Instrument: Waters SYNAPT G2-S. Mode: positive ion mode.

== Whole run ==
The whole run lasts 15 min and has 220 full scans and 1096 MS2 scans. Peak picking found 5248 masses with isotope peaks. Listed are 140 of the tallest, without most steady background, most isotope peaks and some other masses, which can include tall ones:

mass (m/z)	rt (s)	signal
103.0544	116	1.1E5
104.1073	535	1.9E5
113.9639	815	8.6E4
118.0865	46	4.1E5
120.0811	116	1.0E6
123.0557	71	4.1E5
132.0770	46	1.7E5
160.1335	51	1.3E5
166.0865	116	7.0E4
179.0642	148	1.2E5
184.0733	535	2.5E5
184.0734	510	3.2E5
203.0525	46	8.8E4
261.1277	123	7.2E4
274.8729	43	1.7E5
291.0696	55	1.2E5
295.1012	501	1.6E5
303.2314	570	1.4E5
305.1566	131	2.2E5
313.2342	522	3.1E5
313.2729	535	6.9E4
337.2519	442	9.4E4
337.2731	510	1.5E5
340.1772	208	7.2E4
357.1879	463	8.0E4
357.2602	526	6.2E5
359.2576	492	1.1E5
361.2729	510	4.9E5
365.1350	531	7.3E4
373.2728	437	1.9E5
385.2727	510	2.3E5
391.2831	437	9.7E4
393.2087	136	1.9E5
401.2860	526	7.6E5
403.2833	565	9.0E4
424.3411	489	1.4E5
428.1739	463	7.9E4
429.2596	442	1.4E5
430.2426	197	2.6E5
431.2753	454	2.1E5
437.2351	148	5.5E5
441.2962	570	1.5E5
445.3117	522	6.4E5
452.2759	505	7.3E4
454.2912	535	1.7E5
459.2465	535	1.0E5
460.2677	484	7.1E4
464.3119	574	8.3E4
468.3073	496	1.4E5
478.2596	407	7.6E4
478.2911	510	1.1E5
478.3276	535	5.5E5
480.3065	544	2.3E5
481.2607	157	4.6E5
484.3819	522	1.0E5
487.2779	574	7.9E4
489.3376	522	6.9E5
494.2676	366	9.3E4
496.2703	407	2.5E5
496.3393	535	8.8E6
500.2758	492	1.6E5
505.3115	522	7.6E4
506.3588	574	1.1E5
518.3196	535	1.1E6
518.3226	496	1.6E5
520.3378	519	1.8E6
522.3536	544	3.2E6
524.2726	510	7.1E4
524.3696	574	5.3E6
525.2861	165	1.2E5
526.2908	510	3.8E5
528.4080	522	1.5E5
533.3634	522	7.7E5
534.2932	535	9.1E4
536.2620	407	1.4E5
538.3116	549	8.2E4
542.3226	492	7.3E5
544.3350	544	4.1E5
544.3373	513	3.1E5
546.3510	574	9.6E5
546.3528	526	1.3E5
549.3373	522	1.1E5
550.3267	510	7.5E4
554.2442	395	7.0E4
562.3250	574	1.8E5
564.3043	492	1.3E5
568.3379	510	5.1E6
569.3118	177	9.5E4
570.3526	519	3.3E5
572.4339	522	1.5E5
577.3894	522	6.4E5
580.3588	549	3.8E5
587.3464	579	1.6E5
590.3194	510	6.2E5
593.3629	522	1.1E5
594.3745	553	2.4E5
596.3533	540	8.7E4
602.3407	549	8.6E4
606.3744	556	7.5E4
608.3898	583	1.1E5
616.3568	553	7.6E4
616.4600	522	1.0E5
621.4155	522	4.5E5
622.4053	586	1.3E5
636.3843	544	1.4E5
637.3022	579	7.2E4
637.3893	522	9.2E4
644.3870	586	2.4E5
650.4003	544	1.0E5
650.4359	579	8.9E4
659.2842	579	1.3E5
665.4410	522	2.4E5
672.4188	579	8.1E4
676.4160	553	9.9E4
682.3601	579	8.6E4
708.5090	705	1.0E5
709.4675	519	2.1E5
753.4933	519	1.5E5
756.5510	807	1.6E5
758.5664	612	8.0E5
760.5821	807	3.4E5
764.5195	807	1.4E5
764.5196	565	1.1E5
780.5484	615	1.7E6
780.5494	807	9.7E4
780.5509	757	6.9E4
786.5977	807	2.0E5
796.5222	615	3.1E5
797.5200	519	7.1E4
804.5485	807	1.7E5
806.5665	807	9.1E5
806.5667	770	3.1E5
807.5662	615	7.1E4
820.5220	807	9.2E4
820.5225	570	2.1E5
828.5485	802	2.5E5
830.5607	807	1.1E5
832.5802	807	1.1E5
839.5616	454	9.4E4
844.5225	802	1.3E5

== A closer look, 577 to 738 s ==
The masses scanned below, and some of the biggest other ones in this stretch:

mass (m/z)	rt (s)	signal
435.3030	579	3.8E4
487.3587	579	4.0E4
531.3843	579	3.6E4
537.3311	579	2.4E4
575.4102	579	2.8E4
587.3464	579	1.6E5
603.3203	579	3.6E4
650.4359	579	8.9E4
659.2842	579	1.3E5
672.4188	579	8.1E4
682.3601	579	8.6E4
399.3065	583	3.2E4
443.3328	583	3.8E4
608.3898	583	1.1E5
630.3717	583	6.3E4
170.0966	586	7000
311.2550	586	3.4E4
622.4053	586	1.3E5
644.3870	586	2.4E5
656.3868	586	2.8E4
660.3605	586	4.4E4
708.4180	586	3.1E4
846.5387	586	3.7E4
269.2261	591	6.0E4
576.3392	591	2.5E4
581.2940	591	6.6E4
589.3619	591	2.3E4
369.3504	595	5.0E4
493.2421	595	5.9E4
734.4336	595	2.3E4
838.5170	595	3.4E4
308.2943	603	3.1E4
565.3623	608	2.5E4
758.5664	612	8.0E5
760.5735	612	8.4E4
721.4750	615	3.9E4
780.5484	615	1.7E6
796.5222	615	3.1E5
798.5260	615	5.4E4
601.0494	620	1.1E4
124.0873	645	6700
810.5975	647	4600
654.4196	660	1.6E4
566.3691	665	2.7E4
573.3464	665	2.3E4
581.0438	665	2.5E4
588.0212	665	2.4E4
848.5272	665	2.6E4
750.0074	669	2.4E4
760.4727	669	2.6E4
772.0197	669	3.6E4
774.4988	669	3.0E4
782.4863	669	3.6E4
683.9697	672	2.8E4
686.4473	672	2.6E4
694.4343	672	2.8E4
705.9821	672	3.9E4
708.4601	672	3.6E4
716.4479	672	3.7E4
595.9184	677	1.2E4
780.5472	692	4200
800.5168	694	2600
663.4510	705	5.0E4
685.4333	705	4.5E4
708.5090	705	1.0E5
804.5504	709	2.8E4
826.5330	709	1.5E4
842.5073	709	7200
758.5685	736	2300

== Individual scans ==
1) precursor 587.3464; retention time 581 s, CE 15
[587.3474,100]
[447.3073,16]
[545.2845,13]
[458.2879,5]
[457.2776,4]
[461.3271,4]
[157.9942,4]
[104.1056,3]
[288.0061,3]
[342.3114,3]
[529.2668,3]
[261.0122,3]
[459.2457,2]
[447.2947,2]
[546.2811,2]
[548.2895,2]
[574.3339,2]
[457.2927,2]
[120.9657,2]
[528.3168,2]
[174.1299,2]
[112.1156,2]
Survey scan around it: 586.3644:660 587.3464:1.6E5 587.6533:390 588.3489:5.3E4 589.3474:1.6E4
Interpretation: Ion formula probably C31H52N2NaO5S+. This scan alone may not settle the call.
Peaks:
  m/z 447.2947 C27H43O3S+
  m/z 528.3168 C31H46NO4S+
  m/z 587.3474 C31H52N2NaO5S+ precursor

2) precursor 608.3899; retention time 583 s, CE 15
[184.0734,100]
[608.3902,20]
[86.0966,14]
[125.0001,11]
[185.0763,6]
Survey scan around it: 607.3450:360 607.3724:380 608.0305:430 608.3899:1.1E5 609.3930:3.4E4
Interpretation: A weak lead: PC 22:1;O, C30H58NO9P, [M+H]+.
Peaks:
  m/z 86.0966 C5H12N+
  m/z 125.0001 C2H6O4P+
  m/z 184.0734 C5H15NO4P+
  m/z 608.3902 C30H59NO9P+ precursor

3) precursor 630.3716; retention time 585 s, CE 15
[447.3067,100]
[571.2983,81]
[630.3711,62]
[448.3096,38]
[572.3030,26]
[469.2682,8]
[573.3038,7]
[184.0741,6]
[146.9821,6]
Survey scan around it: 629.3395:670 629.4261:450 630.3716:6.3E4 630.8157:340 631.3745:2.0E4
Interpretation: Elutes with scan 2, and together they fit one molecule, C30H58NO9P, as [M+H]+ there and [M+Na]+ here. A weak lead: PC 22:1;O, C30H58NO9P, [M+Na]+. Another ion of the same compound would help confirm this.
Peaks:
  m/z 146.9821 C2H5NaO4P+
  m/z 447.3067 C25H44NaO5+
  m/z 469.2682 C23H43NaO6P+
  m/z 571.2983 C27H49NaO9P+ (loss of C3H9N)
  m/z 630.3711 C30H58NNaO9P+ precursor

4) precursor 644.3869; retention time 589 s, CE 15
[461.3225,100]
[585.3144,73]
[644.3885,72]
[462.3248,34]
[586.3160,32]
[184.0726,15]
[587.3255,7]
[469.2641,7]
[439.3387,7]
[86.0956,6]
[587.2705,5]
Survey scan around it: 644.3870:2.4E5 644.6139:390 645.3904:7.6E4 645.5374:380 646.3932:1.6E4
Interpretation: Lipid PC 23:1;O (C31H60NO9P, [M+Na]+); chains and positions are not fixed.
Peaks:
  m/z 86.0956 C5H12N+
  m/z 439.3387 C24H48NaO5+
  m/z 461.3225 C26H46NaO5+
  m/z 585.3144 C28H51NaO9P+ (loss of C3H9N)
  m/z 644.3885 C31H60NNaO9P+ precursor

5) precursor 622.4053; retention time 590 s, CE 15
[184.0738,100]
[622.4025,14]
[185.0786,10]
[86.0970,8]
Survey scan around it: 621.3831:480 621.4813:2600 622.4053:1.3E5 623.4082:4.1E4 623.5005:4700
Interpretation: Elutes with scan 4, and the two masses fit one molecule, C31H60NO9P, as [M+Na]+ there and [M+H]+ here. A weak lead: PC 23:1;O, C31H60NO9P, [M+H]+.
Peaks:
  m/z 86.0970 C5H12N+
  m/z 184.0738 C5H15NO4P+
  m/z 622.4025 C31H61NO9P+ precursor

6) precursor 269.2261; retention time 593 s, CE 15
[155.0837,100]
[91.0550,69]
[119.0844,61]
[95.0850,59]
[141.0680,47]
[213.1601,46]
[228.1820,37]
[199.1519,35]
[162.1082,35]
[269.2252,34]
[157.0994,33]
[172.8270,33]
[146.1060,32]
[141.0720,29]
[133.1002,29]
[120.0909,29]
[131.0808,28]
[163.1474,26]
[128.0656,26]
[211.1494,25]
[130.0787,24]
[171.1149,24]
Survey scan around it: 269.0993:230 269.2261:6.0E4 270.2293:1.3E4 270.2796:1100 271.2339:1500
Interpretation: Ion formula probably C20H29+. Much of the strong signal is not assigned to this ion.

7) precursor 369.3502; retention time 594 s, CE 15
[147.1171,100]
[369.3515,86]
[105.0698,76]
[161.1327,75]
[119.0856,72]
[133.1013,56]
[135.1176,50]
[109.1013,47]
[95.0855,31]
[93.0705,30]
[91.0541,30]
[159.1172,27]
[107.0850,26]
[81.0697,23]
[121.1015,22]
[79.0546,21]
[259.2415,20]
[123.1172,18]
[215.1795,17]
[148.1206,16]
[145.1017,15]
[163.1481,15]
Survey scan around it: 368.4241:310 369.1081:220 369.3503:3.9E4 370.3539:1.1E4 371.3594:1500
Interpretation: The ion is C27H45+.
Peaks:
  m/z 79.0546 C6H7+
  m/z 81.0697 C6H9+
  m/z 91.0541 C7H7+
  m/z 93.0705 C7H9+
  m/z 95.0855 C7H11+
  m/z 105.0698 C8H9+
  m/z 107.0850 C8H11+
  m/z 109.1013 C8H13+
  m/z 119.0856 C9H11+
  m/z 121.1015 C9H13+
  m/z 123.1172 C9H15+
  m/z 133.1013 C10H13+
  m/z 135.1176 C10H15+
  m/z 145.1017 C11H13+
  m/z 147.1171 C11H15+
  m/z 159.1172 C12H15+
  m/z 161.1327 C12H17+
  m/z 163.1481 C12H19+
  m/z 215.1795 C16H23+
  m/z 259.2415 C19H31+
  m/z 369.3515 C27H45+ precursor

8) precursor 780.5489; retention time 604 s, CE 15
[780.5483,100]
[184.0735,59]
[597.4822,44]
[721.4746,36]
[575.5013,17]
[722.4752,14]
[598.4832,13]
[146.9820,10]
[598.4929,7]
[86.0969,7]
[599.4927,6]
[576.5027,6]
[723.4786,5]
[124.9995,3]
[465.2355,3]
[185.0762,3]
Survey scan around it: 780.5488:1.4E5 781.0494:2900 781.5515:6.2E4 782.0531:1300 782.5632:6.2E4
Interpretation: Ion formula probably C42H80NNaO8P+.
Peaks:
  m/z 86.0969 C5H12N+
  m/z 146.9820 C2H5NaO4P+
  m/z 598.4929 C33H70NNaO4P+
  m/z 780.5483 C42H80NNaO8P+ precursor

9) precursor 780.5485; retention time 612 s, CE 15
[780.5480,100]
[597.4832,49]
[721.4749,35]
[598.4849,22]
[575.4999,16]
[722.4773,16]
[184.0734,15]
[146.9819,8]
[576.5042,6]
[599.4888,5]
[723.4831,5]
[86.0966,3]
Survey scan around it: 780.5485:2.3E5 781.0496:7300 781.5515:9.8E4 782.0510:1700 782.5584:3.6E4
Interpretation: A weak lead: PC 34:2, C42H80NO8P, [M+Na]+.
Peaks:
  m/z 86.0966 C5H12N+
  m/z 146.9819 C2H5NaO4P+
  m/z 721.4749 C39H71NaO8P+ (loss of C3H9N)
  m/z 780.5480 C42H80NNaO8P+ precursor

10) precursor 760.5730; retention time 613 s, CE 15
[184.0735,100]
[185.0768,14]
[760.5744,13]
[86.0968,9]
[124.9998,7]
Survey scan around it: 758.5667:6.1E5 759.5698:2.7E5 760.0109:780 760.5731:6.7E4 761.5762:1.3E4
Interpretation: A weak lead: PC 34:2, C42H80NO8P, [M+H]+. The selected precursor is its M+2 isotope peak.

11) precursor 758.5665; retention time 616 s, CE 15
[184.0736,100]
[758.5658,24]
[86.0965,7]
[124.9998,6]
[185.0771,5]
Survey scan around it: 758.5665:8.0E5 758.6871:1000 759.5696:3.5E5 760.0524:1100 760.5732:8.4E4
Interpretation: Elutes with scan 9, and the two masses fit one molecule, C42H80NO8P, as [M+Na]+ there and [M+H]+ here. A weak lead: PC 34:2, C42H80NO8P, [M+H]+.
Peaks:
  m/z 86.0965 C5H12N+
  m/z 124.9998 C2H6O4P+
  m/z 184.0736 C5H15NO4P+
  m/z 758.5658 C42H81NO8P+ precursor

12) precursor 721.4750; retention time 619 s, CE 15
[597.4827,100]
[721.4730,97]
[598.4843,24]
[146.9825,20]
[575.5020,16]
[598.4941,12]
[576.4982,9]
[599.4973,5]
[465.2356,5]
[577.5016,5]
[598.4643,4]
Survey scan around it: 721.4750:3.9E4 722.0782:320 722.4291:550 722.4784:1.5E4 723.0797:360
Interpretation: Comes out with scan 9, whose fragments include this mass, so it may be a piece formed before the scan. Without that clue: Ranked ion formulas (unconfirmed): C39H71NaO8P+ 0.21.

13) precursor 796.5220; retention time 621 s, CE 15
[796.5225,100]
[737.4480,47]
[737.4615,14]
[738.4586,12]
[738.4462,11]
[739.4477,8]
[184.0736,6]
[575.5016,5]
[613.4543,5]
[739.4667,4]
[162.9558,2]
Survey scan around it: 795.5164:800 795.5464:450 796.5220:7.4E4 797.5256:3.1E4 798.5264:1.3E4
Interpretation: Appears at about the same time as scan 9, and together they fit one molecule, C42H80NO8P, as [M+Na]+ there and [M+K]+ here. The ion is then C42H80KNO8P+.

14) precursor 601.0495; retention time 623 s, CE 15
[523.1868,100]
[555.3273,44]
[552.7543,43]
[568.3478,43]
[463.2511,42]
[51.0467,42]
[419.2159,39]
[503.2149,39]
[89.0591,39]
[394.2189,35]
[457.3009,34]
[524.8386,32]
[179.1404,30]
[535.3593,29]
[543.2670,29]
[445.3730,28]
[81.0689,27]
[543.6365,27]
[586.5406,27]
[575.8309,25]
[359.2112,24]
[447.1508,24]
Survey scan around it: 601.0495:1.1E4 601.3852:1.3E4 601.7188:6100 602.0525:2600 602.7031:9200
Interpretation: Ion formula probably C19H21O22+. Much of the strong signal is not assigned to this ion. The spectrum may be mixed.

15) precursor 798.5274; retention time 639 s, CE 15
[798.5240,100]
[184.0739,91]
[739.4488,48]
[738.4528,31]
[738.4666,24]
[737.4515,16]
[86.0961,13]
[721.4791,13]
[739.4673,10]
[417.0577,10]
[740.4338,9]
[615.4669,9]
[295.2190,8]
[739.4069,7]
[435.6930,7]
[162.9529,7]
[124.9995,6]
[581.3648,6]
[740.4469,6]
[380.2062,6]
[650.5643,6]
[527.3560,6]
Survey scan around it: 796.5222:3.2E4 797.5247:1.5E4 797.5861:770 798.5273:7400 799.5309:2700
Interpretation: Ion formula probably C43H77NO10P+.
Peaks:
  m/z 86.0961 C5H12N+
  m/z 124.9995 C2H6O4P+
  m/z 184.0739 C5H15NO4P+
  m/z 380.2062 C20H30NO6+
  m/z 581.3648 C32H54O7P+
  m/z 721.4791 C41H70O8P+ (loss of C2H7NO2)
  m/z 738.4528 C40H67O10P+•
  m/z 740.4469 C39H67NO10P+ (loss of C4H10)
  m/z 798.5240 C43H77NO10P+ precursor

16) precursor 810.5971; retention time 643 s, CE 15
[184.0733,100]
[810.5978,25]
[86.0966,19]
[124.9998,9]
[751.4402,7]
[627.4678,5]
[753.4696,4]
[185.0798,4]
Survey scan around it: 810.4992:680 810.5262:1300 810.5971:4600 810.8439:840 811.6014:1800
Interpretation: C46H85NO8P+; most likely C46H84NO8P as [M+H]+. No structure assigned.
Peaks:
  m/z 86.0966 C5H12N+
  m/z 124.9998 C2H6O4P+
  m/z 184.0733 C5H15NO4P+
  m/z 810.5978 C46H85NO8P+ precursor

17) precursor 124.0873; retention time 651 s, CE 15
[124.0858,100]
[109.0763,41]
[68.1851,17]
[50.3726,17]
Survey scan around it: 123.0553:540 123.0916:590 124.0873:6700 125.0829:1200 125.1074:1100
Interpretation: The ion is C6H10N3+. This scan alone may not settle the call.

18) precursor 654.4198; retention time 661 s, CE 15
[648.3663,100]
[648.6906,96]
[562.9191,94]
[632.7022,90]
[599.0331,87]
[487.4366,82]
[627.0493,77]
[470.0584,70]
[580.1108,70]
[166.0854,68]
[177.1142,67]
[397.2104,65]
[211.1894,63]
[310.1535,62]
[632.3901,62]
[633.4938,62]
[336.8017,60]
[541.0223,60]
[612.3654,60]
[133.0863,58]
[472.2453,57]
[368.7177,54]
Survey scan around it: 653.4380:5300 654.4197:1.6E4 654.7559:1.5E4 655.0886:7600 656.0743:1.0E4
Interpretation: Ion formula probably C35H60NO10+. This spectrum alone may not be enough to confirm it. Much of the strong signal is not assigned to this ion. The spectrum may be mixed.

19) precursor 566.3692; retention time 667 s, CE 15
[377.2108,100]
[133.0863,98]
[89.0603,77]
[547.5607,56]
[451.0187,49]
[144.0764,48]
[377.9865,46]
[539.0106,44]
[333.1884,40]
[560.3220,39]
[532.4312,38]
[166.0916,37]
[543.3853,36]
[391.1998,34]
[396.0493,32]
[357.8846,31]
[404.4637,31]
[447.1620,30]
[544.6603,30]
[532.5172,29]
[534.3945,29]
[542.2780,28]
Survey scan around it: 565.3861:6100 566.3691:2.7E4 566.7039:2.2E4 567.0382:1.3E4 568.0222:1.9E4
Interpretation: Unassigned. The spectrum may be mixed.

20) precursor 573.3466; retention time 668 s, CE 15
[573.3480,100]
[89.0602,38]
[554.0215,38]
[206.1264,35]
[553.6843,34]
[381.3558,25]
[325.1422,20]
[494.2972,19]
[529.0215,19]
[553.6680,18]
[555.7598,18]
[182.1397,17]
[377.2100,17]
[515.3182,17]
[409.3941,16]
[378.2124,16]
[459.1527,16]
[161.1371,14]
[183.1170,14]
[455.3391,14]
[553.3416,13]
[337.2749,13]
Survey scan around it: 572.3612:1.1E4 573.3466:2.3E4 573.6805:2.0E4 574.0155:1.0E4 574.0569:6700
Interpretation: Precursor loses HF to 553.3416. The spectrum may be mixed.

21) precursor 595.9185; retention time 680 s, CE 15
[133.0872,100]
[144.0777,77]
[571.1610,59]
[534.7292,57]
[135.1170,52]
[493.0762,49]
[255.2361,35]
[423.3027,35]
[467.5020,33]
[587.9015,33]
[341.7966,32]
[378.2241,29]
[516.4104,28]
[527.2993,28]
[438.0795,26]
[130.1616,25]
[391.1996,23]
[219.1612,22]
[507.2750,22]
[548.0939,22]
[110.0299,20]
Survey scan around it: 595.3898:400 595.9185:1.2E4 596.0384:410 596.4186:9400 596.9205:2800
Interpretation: Not annotated. The spectrum may be mixed.

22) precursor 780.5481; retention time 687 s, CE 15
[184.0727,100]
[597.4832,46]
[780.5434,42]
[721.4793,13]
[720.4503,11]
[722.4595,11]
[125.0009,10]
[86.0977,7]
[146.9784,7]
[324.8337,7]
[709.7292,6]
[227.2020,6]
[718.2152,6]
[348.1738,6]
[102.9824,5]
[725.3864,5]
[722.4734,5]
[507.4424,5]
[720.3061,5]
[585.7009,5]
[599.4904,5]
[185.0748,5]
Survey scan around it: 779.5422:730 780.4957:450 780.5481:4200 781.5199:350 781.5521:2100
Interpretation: Ion formula probably C42H80NNaO8P+.
Peaks:
  m/z 227.2020 C14H27O2+
  m/z 721.4793 C39H71NaO8P+ (loss of C3H9N)
  m/z 722.4734 C38H70NNaO8P+ (loss of C4H10)

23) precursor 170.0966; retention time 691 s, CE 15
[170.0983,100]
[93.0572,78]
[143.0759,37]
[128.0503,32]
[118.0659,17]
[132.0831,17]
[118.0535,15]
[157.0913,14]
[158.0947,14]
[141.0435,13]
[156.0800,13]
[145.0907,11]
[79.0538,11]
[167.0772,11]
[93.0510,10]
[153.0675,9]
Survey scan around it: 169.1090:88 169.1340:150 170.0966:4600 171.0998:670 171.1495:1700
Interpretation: Precursor loses C3H6 to 128.0503.

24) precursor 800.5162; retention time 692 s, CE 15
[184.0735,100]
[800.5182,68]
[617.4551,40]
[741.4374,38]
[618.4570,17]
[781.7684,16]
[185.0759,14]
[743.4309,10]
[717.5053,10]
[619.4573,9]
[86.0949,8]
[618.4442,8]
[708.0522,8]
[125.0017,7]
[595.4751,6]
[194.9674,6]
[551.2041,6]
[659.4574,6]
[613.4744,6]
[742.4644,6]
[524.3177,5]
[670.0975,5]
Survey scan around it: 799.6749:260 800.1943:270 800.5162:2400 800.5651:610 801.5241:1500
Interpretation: A weak lead: PC 38:8;O, C46H76NO9P, [M+H-H2O]+. This scan alone may not settle the call. The spectrum may be mixed.
Peaks:
  m/z 184.0735 C5H15NO4P+
  m/z 524.3177 C28H47NO6P+
  m/z 595.4751 C39H63O4+
  m/z 613.4744 C39H66O3P+
  m/z 800.5182 C46H75NO8P+ precursor

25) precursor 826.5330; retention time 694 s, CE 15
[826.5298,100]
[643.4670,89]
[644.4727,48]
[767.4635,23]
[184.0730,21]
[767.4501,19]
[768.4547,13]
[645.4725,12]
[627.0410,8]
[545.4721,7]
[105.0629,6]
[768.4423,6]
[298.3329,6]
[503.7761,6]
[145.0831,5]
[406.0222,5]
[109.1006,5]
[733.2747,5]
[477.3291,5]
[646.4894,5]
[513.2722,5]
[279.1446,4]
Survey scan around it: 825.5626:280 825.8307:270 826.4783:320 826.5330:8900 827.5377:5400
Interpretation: Precursor loses C3H9N to 767.4635.

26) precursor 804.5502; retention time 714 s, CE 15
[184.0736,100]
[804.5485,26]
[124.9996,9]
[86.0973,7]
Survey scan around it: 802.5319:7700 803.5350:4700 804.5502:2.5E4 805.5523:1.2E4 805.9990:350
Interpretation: [M+H]+ of PC 38:7, C46H78NO8P (rule-based lipid annotation).
Peaks:
  m/z 86.0973 C5H12N+
  m/z 124.9996 C2H6O4P+
  m/z 184.0736 C5H15NO4P+
  m/z 804.5485 C46H79NO8P+ precursor

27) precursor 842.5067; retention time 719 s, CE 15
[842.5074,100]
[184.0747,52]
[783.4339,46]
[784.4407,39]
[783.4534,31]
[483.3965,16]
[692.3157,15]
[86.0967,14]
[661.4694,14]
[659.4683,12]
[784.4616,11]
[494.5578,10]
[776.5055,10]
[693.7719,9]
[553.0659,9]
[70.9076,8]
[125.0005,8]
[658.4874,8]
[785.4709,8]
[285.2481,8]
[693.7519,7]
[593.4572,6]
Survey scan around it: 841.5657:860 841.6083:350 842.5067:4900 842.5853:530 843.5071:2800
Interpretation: Appears at about the same time as scan 26, and together they fit one molecule, C46H78NO8P, as [M+H]+ there and [M+K]+ here. Lipid PC 38:7 (C46H78NO8P, [M+K]+); chains and positions are not fixed. Another ion of the same compound would help confirm this.
Peaks:
  m/z 86.0967 C5H12N+
  m/z 776.5055 C42H76KNO7P+ (loss of C4H2O)
  m/z 783.4339 C43H69KO8P+ (loss of C3H9N)
  m/z 784.4407 C43H70KO8P+•
  m/z 842.5074 C46H78KNO8P+ precursor

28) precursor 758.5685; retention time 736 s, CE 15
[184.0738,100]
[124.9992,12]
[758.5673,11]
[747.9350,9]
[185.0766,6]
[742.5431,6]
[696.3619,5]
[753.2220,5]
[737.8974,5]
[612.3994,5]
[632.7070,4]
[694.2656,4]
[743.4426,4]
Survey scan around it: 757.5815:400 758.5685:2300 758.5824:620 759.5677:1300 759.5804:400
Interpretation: C42H81NO8P+; most likely C42H80NO8P as [M+H]+. No structure assigned. Class: Glycerophospholipids. The spectrum may be mixed.
Peaks:
  m/z 124.9992 C2H6O4P+
  m/z 184.0738 C5H15NO4P+
  m/z 742.5431 C41H77NO8P+ (loss of CH4)
  m/z 758.5673 C42H81NO8P+ precursor

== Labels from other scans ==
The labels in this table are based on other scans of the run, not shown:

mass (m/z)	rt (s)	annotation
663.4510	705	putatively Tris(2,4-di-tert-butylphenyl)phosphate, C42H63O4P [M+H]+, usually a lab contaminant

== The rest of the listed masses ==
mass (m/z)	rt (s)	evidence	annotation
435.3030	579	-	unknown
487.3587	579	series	likely an ethoxylated polymer, one of a series 44.026 Da apart in neutral mass
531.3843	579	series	likely an ethoxylated polymer, one of a series 44.026 Da apart in neutral mass
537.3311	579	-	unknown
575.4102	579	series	likely an ethoxylated polymer, one of a series 44.026 Da apart in neutral mass
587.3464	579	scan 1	tentatively C31H52N2NaO5S+
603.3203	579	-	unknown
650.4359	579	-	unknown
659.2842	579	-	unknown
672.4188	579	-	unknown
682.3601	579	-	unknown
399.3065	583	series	likely an ethoxylated polymer, one of a series 44.026 Da apart in neutral mass
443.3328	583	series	likely an ethoxylated polymer, one of a series 44.026 Da apart in neutral mass
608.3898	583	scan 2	tentatively PC 22:1;O, C30H58NO9P [M+H]+
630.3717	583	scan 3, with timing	probably [M+Na]+ of the molecule that gives 608.3898 (tentatively PC 22:1;O)
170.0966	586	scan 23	unknown
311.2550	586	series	likely an ethoxylated polymer, one of a series 44.026 Da apart in neutral mass
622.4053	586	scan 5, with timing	probably [M+H]+ of the molecule that gives 644.3870 (PC 23:1;O)
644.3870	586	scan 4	PC 23:1;O, C31H60NO9P [M+Na]+
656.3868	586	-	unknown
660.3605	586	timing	probably [M+K]+ of the molecule that gives 644.3870 (PC 23:1;O)
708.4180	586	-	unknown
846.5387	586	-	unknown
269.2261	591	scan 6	tentatively C20H29+ (the spectrum may be mixed)
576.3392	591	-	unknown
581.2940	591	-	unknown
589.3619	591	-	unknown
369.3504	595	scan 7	C27H45+
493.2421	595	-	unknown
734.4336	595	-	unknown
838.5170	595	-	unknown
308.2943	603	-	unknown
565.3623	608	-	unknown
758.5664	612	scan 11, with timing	probably [M+H]+ of the molecule that gives 780.5484 (tentatively PC 34:2)
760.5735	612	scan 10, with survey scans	probably an isotope peak of 758.5664
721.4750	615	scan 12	unknown
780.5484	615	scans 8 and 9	tentatively PC 34:2, C42H80NO8P [M+Na]+
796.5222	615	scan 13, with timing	probably [M+K]+ of the molecule that gives 780.5484 (tentatively PC 34:2)
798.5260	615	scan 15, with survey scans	probably an isotope peak of 796.5222, and not the ion that its scan alone suggests
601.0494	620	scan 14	tentatively C19H21O22+ (the spectrum may be mixed)
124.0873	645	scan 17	probably C6H10N3+
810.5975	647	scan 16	probably C46H84NO8P [M+H]+
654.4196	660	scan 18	tentatively C35H60NO10+ (the spectrum may be mixed)
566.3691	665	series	likely an ethoxylated polymer, one of a series 44.026 Da apart in neutral mass
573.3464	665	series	likely an ethoxylated polymer, one of a series 44.026 Da apart in neutral mass
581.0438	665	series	likely an ethoxylated polymer, one of a series 44.026 Da apart in neutral mass
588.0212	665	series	likely an ethoxylated polymer, one of a series 44.026 Da apart in neutral mass
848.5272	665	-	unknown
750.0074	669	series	likely an ethoxylated polymer, one of a series 44.026 Da apart in neutral mass
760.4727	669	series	likely an ethoxylated polymer, one of a series 44.026 Da apart in neutral mass
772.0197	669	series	likely an ethoxylated polymer, one of a series 44.026 Da apart in neutral mass
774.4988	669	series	likely an ethoxylated polymer, one of a series 44.026 Da apart in neutral mass
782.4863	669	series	likely an ethoxylated polymer, one of a series 44.026 Da apart in neutral mass
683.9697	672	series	likely an ethoxylated polymer, one of a series 44.026 Da apart in neutral mass
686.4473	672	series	likely an ethoxylated polymer, one of a series 44.026 Da apart in neutral mass
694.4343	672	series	likely an ethoxylated polymer, one of a series 44.026 Da apart in neutral mass
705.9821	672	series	likely an ethoxylated polymer, one of a series 44.026 Da apart in neutral mass
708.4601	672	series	likely an ethoxylated polymer, one of a series 44.026 Da apart in neutral mass
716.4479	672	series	likely an ethoxylated polymer, one of a series 44.026 Da apart in neutral mass
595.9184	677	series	likely an ethoxylated polymer, one of a series 44.026 Da apart in neutral mass
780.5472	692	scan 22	tentatively C42H80NNaO8P+
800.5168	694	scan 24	tentatively PC 38:8;O, C46H76NO9P [M+H-H2O]+ (the spectrum may be mixed)
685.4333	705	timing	probably [M+Na]+ of the molecule that gives 663.4510 (putatively Tris(2,4-di-tert-butylphenyl)phosphate), usually a lab contaminant
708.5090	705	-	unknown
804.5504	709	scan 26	PC 38:7, C46H78NO8P [M+H]+
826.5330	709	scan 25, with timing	probably [M+Na]+ of the molecule that gives 804.5504 (PC 38:7)
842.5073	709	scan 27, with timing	probably [M+K]+ of the molecule that gives 804.5504 (PC 38:7)
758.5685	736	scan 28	probably C42H80NO8P [M+H]+ (the spectrum may be mixed)

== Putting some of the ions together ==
- At 583 s, 2 masses probably come from one molecule, tentatively PC 22:1;O (C30H58NO9P): 608.3898 [M+H]+ and 630.3717 [M+Na]+.
- At 586 s, 3 masses probably come from one molecule, PC 23:1;O (C31H60NO9P): 644.3870 [M+Na]+, 622.4053 [M+H]+ and 660.3605 [M+K]+.
- At 615 s, 3 masses probably come from one molecule, tentatively PC 34:2 (C42H80NO8P): 780.5484 [M+Na]+, 758.5664 [M+H]+ and 796.5222 [M+K]+.
- At 705 s, 2 masses probably come from one molecule, putatively Tris(2,4-di-tert-butylphenyl)phosphate (C42H63O4P), usually a lab contaminant: 663.4510 [M+H]+ and 685.4333 [M+Na]+.
- At 709 s, 3 masses probably come from one molecule, PC 38:7 (C46H78NO8P): 804.5504 [M+H]+, 826.5330 [M+Na]+ and 842.5073 [M+K]+.